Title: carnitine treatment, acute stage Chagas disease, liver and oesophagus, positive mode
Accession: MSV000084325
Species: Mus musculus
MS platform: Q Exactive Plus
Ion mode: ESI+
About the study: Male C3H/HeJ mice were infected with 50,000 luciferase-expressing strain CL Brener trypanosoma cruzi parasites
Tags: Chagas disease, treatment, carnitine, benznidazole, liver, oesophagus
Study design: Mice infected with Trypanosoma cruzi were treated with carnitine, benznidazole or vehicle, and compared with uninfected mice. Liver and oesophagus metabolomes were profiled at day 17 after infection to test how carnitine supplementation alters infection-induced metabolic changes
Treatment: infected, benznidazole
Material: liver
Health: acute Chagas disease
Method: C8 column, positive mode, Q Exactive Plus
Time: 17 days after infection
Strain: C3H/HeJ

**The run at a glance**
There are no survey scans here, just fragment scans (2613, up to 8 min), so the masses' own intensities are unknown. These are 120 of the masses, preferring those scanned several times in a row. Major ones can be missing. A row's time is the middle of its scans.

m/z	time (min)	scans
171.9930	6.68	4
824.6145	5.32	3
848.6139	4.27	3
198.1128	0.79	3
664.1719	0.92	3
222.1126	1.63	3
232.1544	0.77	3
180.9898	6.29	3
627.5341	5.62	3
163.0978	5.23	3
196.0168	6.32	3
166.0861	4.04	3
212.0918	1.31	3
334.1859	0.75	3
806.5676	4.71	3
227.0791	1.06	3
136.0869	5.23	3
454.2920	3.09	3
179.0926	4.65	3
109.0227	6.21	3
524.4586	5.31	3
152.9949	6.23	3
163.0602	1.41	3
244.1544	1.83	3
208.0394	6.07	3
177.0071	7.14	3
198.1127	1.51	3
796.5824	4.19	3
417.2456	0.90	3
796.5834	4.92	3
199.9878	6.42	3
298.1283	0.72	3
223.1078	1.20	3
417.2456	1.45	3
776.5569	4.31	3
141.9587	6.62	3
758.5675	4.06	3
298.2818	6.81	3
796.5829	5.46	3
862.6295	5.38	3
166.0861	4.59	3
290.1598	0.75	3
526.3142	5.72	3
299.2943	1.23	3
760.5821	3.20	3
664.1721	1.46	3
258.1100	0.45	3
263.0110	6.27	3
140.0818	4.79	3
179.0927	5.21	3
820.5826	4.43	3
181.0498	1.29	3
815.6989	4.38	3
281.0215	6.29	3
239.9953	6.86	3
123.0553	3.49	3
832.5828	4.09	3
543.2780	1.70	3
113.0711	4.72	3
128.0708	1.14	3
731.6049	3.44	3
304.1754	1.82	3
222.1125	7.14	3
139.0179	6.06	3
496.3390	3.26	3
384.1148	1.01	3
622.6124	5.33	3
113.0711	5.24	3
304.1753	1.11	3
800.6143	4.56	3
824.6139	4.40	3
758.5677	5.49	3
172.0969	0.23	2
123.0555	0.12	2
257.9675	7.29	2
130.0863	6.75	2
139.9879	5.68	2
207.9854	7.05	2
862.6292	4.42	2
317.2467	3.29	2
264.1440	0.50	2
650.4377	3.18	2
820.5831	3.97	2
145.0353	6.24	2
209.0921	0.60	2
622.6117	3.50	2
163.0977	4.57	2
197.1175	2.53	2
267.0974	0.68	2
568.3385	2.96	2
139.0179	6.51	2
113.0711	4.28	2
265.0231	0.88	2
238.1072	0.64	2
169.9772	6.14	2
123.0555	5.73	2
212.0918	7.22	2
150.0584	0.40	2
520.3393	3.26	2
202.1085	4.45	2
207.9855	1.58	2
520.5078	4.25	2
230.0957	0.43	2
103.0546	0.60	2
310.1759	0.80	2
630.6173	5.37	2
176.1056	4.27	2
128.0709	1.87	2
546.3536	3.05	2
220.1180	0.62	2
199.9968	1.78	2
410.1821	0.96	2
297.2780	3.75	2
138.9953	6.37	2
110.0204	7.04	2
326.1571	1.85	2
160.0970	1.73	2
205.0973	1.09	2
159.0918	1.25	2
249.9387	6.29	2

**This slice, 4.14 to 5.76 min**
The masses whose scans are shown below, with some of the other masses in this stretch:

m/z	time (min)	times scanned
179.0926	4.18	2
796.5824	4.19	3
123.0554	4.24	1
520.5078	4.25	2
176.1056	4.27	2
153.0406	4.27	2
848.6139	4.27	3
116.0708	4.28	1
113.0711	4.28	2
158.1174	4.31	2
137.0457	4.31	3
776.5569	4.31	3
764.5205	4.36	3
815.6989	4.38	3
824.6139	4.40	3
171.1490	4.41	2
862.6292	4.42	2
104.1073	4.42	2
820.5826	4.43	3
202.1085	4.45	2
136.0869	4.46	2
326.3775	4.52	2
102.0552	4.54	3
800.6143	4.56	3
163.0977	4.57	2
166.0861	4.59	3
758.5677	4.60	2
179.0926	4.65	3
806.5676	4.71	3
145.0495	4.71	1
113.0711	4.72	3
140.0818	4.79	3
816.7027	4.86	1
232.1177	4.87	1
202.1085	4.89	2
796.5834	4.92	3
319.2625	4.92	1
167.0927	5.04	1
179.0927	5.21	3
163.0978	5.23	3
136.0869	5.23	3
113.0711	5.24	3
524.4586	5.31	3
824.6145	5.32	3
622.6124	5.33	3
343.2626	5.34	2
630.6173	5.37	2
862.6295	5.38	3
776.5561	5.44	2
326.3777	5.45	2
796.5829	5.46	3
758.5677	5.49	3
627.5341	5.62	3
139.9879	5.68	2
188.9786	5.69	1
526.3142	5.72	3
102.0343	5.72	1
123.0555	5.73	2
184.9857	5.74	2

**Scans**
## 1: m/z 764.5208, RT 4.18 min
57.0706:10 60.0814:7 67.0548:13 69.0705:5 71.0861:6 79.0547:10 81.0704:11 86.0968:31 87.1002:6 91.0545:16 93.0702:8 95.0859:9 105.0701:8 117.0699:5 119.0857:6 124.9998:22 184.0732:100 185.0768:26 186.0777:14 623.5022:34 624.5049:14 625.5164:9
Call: Tentative composition C43H75NO8P+. Confidence 0.76. Likely class: Glycerophospholipids.
Peak formulas, by exact mass:
- 184.0732 C5H15NO4P+
- 124.9998 C2H6O4P+
- 119.0857 C9H11+
- 117.0699 C9H9+
- 105.0701 C8H9+
- 95.0859 C7H11+
- 93.0702 C7H9+
- 91.0545 C7H7+
- 86.0968 C5H12N+
- 81.0704 C6H9+
- 79.0547 C6H7+
- 71.0861 C5H11+
- 69.0705 C5H9+
- 67.0548 C5H7+
- 60.0814 C3H10N+
- 57.0706 C4H9+

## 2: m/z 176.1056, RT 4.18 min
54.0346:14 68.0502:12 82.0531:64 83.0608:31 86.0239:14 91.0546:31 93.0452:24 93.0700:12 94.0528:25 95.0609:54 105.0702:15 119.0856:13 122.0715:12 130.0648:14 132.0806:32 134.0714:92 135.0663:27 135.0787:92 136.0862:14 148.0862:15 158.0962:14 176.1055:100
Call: Neutral losses: H2O to 158.0962, C2H6O to 130.0648. Fragments with one fitting formula: 158.0962 C11H12N+, 134.0714 C7H8N3+, 132.0806 C9H10N+, 130.0648 C9H8N+, 119.0856 C9H11+, 105.0702 C8H9+, 93.0700 C7H9+, 91.0546 C7H7+, 68.0502 C4H6N+, 54.0346 C3H4N+. Commonly read as 91.0546 (benzyl or tropylium), though other structures fit.

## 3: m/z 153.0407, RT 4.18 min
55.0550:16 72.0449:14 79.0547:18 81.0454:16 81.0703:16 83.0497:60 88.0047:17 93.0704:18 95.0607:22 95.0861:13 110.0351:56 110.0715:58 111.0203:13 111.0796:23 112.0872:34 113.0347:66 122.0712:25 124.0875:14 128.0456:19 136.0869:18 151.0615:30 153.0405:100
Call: Tentative composition C5H5N4O2+. A better scan would help confirm this. Some main peaks are unassigned, so the spectrum may be mixed.

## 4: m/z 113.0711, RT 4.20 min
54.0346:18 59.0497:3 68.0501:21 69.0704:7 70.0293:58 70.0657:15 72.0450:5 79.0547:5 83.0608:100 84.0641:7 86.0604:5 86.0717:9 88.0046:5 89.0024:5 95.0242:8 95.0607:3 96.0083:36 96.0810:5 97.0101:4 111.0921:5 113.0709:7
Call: Ion C5H9N2O+, likely [M+H]+ of C5H8N2O; structure open. Confidence 0.87.
Peak formulas, by exact mass:
- 113.0709 precursor
- 86.0604 C4H8NO+ (HCN lost)
- 83.0608 C4H7N2+ (CH2O lost)
- 72.0450 C3H6NO+ (C2H3N lost)
- 70.0657 C4H8N+ (HNCO lost)
- 70.0293 C3H4NO+ (C2H5N lost)
- 68.0501 C4H6N+ (CH3NO lost)
- 54.0346 C3H4N+ (C2H5NO lost)

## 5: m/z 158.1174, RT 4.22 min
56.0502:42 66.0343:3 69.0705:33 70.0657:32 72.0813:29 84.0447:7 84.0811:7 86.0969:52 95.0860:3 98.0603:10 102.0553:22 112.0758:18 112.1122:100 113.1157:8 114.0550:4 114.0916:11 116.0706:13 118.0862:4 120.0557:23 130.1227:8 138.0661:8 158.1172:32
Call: Ion C8H16NO2+, likely [M+H]+ of C8H15NO2; structure open. Confidence 0.84.
Candidates for C8H15NO2 [M+H]+, with the chance of each:
- 2-(ethenylamino)-4-methylpentanoic acid, C=CNC(CC(C)C)C(=O)O: 12%
- 2-methyl-4-(2-methylpropyl)-1,3-oxazolidin-5-one, CC(C)CC1NC(C)OC1=O: 4%
- not listed: 84%
Peak formulas, by exact mass:
- 158.1172 precursor
- 130.1227 C7H16NO+ (CO lost)
- 116.0706 C5H10NO2+ (C3H6 lost)
- 114.0916 C6H12NO+ (C2H4O lost)
- 112.1122 C7H14N+ (CH2O2 lost)
- 112.0758 C6H10NO+ (C2H6O lost)
- 102.0553 C4H8NO2+ (C4H8 lost)
- 98.0603 C5H8NO+ (C3H8O lost)
- 86.0969 C5H12N+ (C3H4O2 lost)
- 84.0811 C5H10N+ (C3H6O2 lost)
- 84.0447 C4H6NO+ (C4H10O lost)
- 72.0813 C4H10N+ (C4H6O2 lost)
- 70.0657 C4H8N+ (C4H8O2 lost)
- 69.0705 C5H9+ (C3H7NO2 lost)
- 56.0502 C3H6N+

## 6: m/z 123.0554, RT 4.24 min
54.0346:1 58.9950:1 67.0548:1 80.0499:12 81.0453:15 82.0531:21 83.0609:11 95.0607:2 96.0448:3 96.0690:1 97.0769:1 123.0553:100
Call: Tentatively Nicotinamide, NC(=O)c1cccnc1 (C6H6N2O, [M+H]+). Confidence 0.60. Likely class: Pyridines and derivatives.
Candidates for C6H6N2O [M+H]+, with the chance of each:
- Nicotinamide, NC(=O)c1cccnc1: 60%
- Isonicotinamide, NC(=O)c1ccncc1: 13%
- 2,4-diazabicyclo[4.2.0]octa-1(6),4-dien-3-one, O=c1ncc2c([nH]1)CC2: 4%
- not listed: 23%
Peak formulas, by exact mass:
- 123.0553 precursor
- 96.0448 C5H6NO+ (HCN lost)
- 95.0607 C5H7N2+ (CO lost)
- 81.0453 C4H5N2+ (C2H2O lost)
- 80.0499 C5H6N+ (HNCO lost)
- 67.0548 C5H7+ (CN2O lost)
- 54.0346 C3H4N+ (C3H3NO lost)

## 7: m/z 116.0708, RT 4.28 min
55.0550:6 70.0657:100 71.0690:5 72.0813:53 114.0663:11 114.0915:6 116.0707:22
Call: Tentatively Proline, O=C(O)C1CCCN1 (C5H9NO2, [M+H]+). Confidence 0.68.
Candidates for C5H9NO2 [M+H]+, with the chance of each:
- Proline, O=C(O)C1CCCN1: 68%
- 2-imino-3-methylbutanoic acid, CC(C)C(=N)C(=O)O: 4%
- 2-(prop-1-enylamino)acetic acid, CC=CNCC(=O)O: 3%
- not listed: 25%
Peak formulas, by exact mass:
- 116.0707 precursor
- 72.0813 C4H10N+ (CO2 lost)
- 70.0657 C4H8N+ (CH2O2 lost)
- 55.0550 C4H7+ (CH3NO2 lost)

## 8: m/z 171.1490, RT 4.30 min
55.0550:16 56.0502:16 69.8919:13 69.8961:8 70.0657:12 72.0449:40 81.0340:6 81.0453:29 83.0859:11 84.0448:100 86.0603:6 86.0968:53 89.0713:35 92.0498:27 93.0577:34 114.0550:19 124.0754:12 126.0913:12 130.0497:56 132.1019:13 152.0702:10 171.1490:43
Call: Tentative composition C9H19N2O+. Confidence 0.57.
Peak formulas, by exact mass:
- 171.1490 precursor
- 126.0913 C7H12NO+ (C2H7N lost)
- 93.0577 C6H7N+•
- 92.0498 C6H6N+
- 89.0713 C3H9N2O+ (C6H10 lost)
- 86.0968 C5H12N+ (C4H7NO lost)
- 86.0603 C4H8NO+ (C5H11N lost)
- 84.0448 C4H6NO+ (C5H13N lost)
- 83.0859 C6H11+ (C3H8N2O lost)
- 81.0453 C4H5N2+
- 81.0340 C5H5O+
- 72.0449 C3H6NO+ (C6H13N lost)
- 70.0657 C4H8N+
- 56.0502 C3H6N+
- 55.0550 C4H7+

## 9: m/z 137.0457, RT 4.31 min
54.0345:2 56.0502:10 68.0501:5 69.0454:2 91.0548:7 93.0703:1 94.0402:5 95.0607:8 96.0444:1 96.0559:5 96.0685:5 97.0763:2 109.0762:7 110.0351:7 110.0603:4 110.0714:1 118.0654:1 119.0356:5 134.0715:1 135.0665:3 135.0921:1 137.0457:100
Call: Ion C5H5N4O+, likely [M+H]+ of C5H4N4O; structure open.

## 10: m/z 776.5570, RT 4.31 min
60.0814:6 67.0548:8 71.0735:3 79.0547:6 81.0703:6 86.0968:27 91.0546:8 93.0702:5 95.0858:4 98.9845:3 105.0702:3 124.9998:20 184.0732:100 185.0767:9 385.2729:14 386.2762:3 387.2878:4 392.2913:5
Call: Tentative composition C45H79NO7P+. Confidence 0.85.
Peak formulas, by exact mass:
- 392.2913 C20H43NO4P+
- 184.0732 C5H15NO4P+
- 124.9998 C2H6O4P+
- 95.0858 C7H11+
- 93.0702 C7H9+
- 91.0546 C7H7+
- 86.0968 C5H12N+
- 81.0703 C6H9+
- 79.0547 C6H7+
- 67.0548 C5H7+
- 60.0814 C3H10N+

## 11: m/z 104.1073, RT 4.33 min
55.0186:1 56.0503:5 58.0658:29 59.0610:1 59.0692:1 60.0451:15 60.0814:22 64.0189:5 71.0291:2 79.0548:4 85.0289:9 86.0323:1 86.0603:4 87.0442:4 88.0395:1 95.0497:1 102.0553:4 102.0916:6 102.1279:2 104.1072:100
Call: Tentative composition C5H14NO+. Confidence 0.83.
Peak formulas, by exact mass:
- 104.1072 precursor
- 60.0814 C3H10N+ (C2H4O lost)
- 60.0451 C2H6NO+ (C3H8 lost)
- 58.0658 C3H8N+ (C2H6O lost)
- 56.0503 C3H6N+

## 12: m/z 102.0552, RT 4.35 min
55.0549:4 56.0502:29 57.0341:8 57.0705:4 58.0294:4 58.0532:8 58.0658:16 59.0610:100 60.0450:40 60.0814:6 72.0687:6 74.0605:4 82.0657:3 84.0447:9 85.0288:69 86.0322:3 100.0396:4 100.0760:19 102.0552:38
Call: Ion C4H8NO2+, likely [M+H]+ of C4H7NO2; structure open. Confidence 0.72.
Candidates for C4H7NO2 [M+H]+, with the chance of each:
- Acetoacetamide, CC(=O)CC(N)=O: 19%
- not listed: 81%
Peak formulas, by exact mass:
- 102.0552 precursor
- 85.0288 C4H5O2+ (NH3 lost)
- 84.0447 C4H6NO+ (H2O lost)
- 60.0450 C2H6NO+ (C2H2O lost)
- 58.0658 C3H8N+ (CO2 lost)
- 57.0341 C3H5O+ (CH3NO lost)
- 56.0502 C3H6N+ (CH2O2 lost)

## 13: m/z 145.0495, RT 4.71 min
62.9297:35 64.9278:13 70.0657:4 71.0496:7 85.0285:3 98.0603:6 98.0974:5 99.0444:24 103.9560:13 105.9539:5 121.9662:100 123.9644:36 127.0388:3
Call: Ion formula C6H9O4+; adduct and structure open. Some main peaks are unassigned, so the spectrum may be mixed.

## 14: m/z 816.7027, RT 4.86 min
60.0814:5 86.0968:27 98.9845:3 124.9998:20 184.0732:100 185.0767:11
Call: Probably SM 42:1;O2, C47H95N2O6P, as [M+H]+. What was isolated is the M+1 isotope of that ion. Confidence 0.79.

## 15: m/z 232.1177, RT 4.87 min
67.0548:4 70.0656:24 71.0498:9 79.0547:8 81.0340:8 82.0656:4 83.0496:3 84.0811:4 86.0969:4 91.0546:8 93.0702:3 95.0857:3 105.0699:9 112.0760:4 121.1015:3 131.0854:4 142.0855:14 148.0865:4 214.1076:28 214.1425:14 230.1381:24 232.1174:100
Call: Tentative composition C10H18NO5+. This spectrum alone may not be enough to confirm it. Confidence 0.84.
Peak formulas, by exact mass:
- 232.1174 precursor
- 214.1076 C10H16NO4+ (H2O lost)
- 121.1015 C9H13+
- 112.0760 C6H10NO+
- 105.0699 C8H9+
- 95.0857 C7H11+
- 93.0702 C7H9+
- 91.0546 C7H7+
- 86.0969 C5H12N+
- 84.0811 C5H10N+
- 83.0496 C5H7O+
- 82.0656 C5H8N+
- 81.0340 C5H5O+
- 79.0547 C6H7+
- 71.0498 C4H7O+
- 70.0656 C4H8N+
- 67.0548 C5H7+

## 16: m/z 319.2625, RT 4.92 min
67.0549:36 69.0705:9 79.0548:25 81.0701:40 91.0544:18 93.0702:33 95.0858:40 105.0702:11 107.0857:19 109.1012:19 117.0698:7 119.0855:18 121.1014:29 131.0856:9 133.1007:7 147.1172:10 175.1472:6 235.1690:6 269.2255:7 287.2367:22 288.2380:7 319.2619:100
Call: A weak lead: FA 20:3;O methyl ester, C21H36O3, [M+H-H2O]+. Confidence 0.73.
Peak formulas, by exact mass:
- 319.2619 precursor
- 287.2367 C20H31O+ (CH4O lost)
- 269.2255 C20H29+
- 235.1690 C15H23O2+ (C6H12 lost)
- 147.1172 C11H15+
- 133.1007 C10H13+
- 131.0856 C10H11+
- 121.1014 C9H13+
- 119.0855 C9H11+
- 117.0698 C9H9+
- 109.1012 C8H13+
- 107.0857 C8H11+
- 105.0702 C8H9+
- 95.0858 C7H11+
- 93.0702 C7H9+
- 91.0544 C7H7+
- 81.0701 C6H9+
- 79.0548 C6H7+
- 69.0705 C5H9+
- 67.0549 C5H7+

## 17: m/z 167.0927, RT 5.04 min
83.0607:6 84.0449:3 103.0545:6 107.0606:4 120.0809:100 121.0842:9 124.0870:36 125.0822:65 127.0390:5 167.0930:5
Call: Ion formula C7H11N4O+; adduct and structure open. Confidence 0.93.
Peak formulas, by exact mass:
- 167.0930 precursor
- 125.0822 C5H9N4+ (C2H2O lost)
- 124.0870 C6H10N3+ (HNCO lost)
- 83.0607 C4H7N2+ (C3H4N2O lost)

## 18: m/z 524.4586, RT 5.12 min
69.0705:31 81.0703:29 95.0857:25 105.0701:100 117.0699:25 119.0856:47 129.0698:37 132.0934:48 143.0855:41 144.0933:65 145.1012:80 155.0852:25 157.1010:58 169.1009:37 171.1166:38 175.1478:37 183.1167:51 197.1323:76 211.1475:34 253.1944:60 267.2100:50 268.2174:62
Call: Fragments with one fitting formula: 171.1166 C13H15+, 169.1009 C13H13+, 157.1010 C12H13+, 155.0852 C12H11+, 145.1012 C11H13+, 143.0855 C11H11+, 129.0698 C10H9+, 119.0856 C9H11+, 117.0699 C9H9+, 105.0701 C8H9+, 95.0857 C7H11+, 81.0703 C6H9+, 69.0705 C5H9+. Candidate ion formulas, none certain: C32H63NO2P+, score 0.09.

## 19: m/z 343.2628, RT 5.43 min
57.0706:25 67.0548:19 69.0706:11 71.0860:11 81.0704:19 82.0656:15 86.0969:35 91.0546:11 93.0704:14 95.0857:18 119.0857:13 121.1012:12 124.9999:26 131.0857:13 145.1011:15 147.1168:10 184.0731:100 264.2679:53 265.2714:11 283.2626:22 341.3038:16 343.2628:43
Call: Fragments with one fitting formula: 147.1168 C11H15+, 145.1011 C11H13+, 131.0857 C10H11+, 121.1012 C9H13+, 119.0857 C9H11+, 95.0857 C7H11+, 93.0704 C7H9+, 91.0546 C7H7+, 86.0969 C5H12N+, 82.0656 C5H8N+, 81.0704 C6H9+, 71.0860 C5H11+, 69.0706 C5H9+, 67.0548 C5H7+, 57.0706 C4H9+.

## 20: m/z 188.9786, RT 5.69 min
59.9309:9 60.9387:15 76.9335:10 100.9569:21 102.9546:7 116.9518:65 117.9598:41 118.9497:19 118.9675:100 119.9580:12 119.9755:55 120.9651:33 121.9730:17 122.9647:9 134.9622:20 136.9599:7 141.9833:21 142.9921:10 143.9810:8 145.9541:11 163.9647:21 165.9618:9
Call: Likely inorganic or metal-containing ion. Confidence 0.80.

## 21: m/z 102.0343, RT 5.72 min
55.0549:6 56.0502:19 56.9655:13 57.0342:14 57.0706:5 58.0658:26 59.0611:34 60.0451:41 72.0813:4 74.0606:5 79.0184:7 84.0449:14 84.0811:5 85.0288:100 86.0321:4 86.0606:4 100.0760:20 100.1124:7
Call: No annotation.

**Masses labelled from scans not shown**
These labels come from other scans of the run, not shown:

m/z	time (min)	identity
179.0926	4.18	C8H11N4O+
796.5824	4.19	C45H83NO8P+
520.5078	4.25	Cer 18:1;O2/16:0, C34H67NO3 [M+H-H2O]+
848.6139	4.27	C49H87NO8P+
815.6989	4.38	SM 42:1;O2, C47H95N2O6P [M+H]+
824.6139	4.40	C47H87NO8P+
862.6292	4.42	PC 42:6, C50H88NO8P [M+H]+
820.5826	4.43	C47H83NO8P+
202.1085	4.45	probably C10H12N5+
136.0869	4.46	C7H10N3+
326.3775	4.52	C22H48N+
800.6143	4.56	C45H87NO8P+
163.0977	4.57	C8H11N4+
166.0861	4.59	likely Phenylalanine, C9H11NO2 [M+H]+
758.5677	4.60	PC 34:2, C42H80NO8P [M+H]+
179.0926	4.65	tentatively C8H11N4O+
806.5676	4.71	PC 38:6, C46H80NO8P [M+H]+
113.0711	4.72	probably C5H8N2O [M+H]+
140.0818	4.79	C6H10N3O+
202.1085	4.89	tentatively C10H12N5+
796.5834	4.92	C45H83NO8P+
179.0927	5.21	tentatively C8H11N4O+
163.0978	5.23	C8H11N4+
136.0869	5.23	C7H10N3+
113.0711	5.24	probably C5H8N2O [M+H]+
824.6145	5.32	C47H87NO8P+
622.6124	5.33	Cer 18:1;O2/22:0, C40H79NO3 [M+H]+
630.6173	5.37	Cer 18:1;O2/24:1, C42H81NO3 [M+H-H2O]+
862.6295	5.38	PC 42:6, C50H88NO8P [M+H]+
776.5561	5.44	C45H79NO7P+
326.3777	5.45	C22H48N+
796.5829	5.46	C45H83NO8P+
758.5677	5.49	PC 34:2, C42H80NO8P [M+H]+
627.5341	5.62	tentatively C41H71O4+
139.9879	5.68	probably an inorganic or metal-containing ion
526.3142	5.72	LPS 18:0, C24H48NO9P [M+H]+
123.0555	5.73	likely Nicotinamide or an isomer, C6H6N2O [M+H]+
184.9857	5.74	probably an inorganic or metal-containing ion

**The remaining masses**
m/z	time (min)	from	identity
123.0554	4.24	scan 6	tentatively Nicotinamide, C6H6N2O [M+H]+
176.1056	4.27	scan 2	unlabelled
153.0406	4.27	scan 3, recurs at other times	tentatively C5H5N4O2+ (the spectrum may be mixed) (perhaps background, or a peak's tail)
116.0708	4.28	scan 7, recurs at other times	tentatively Proline, C5H9NO2 [M+H]+ (perhaps background, or a peak's tail)
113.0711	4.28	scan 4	probably C5H8N2O [M+H]+
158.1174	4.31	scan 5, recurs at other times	probably C8H15NO2 [M+H]+ (perhaps background, or a peak's tail)
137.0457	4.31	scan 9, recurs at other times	probably C5H4N4O [M+H]+ (perhaps background, or a peak's tail)
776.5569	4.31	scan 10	tentatively C45H79NO7P+
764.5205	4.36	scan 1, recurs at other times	tentatively C43H75NO8P+ (perhaps background, or a peak's tail)
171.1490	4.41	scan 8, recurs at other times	tentatively C9H19N2O+ (perhaps background, or a peak's tail)
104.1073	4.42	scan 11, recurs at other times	tentatively C5H14NO+ (perhaps background, or a peak's tail)
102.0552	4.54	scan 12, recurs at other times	probably C4H7NO2 [M+H]+ (perhaps background, or a peak's tail)
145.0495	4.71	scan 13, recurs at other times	probably C6H9O4+ (the spectrum may be mixed) (perhaps background, or a peak's tail)
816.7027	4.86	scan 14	perhaps an isotope peak of C47H96N2O6P+
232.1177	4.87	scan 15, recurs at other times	tentatively C10H18NO5+ (perhaps background, or a peak's tail)
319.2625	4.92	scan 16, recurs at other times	tentatively FA 20:3;O methyl ester, C21H36O3 [M+H-H2O]+ (perhaps background, or a peak's tail)
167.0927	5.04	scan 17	C7H11N4O+
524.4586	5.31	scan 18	unlabelled
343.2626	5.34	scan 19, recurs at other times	unlabelled (perhaps background, or a peak's tail)
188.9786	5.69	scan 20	probably an inorganic or metal-containing ion
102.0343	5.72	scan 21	unlabelled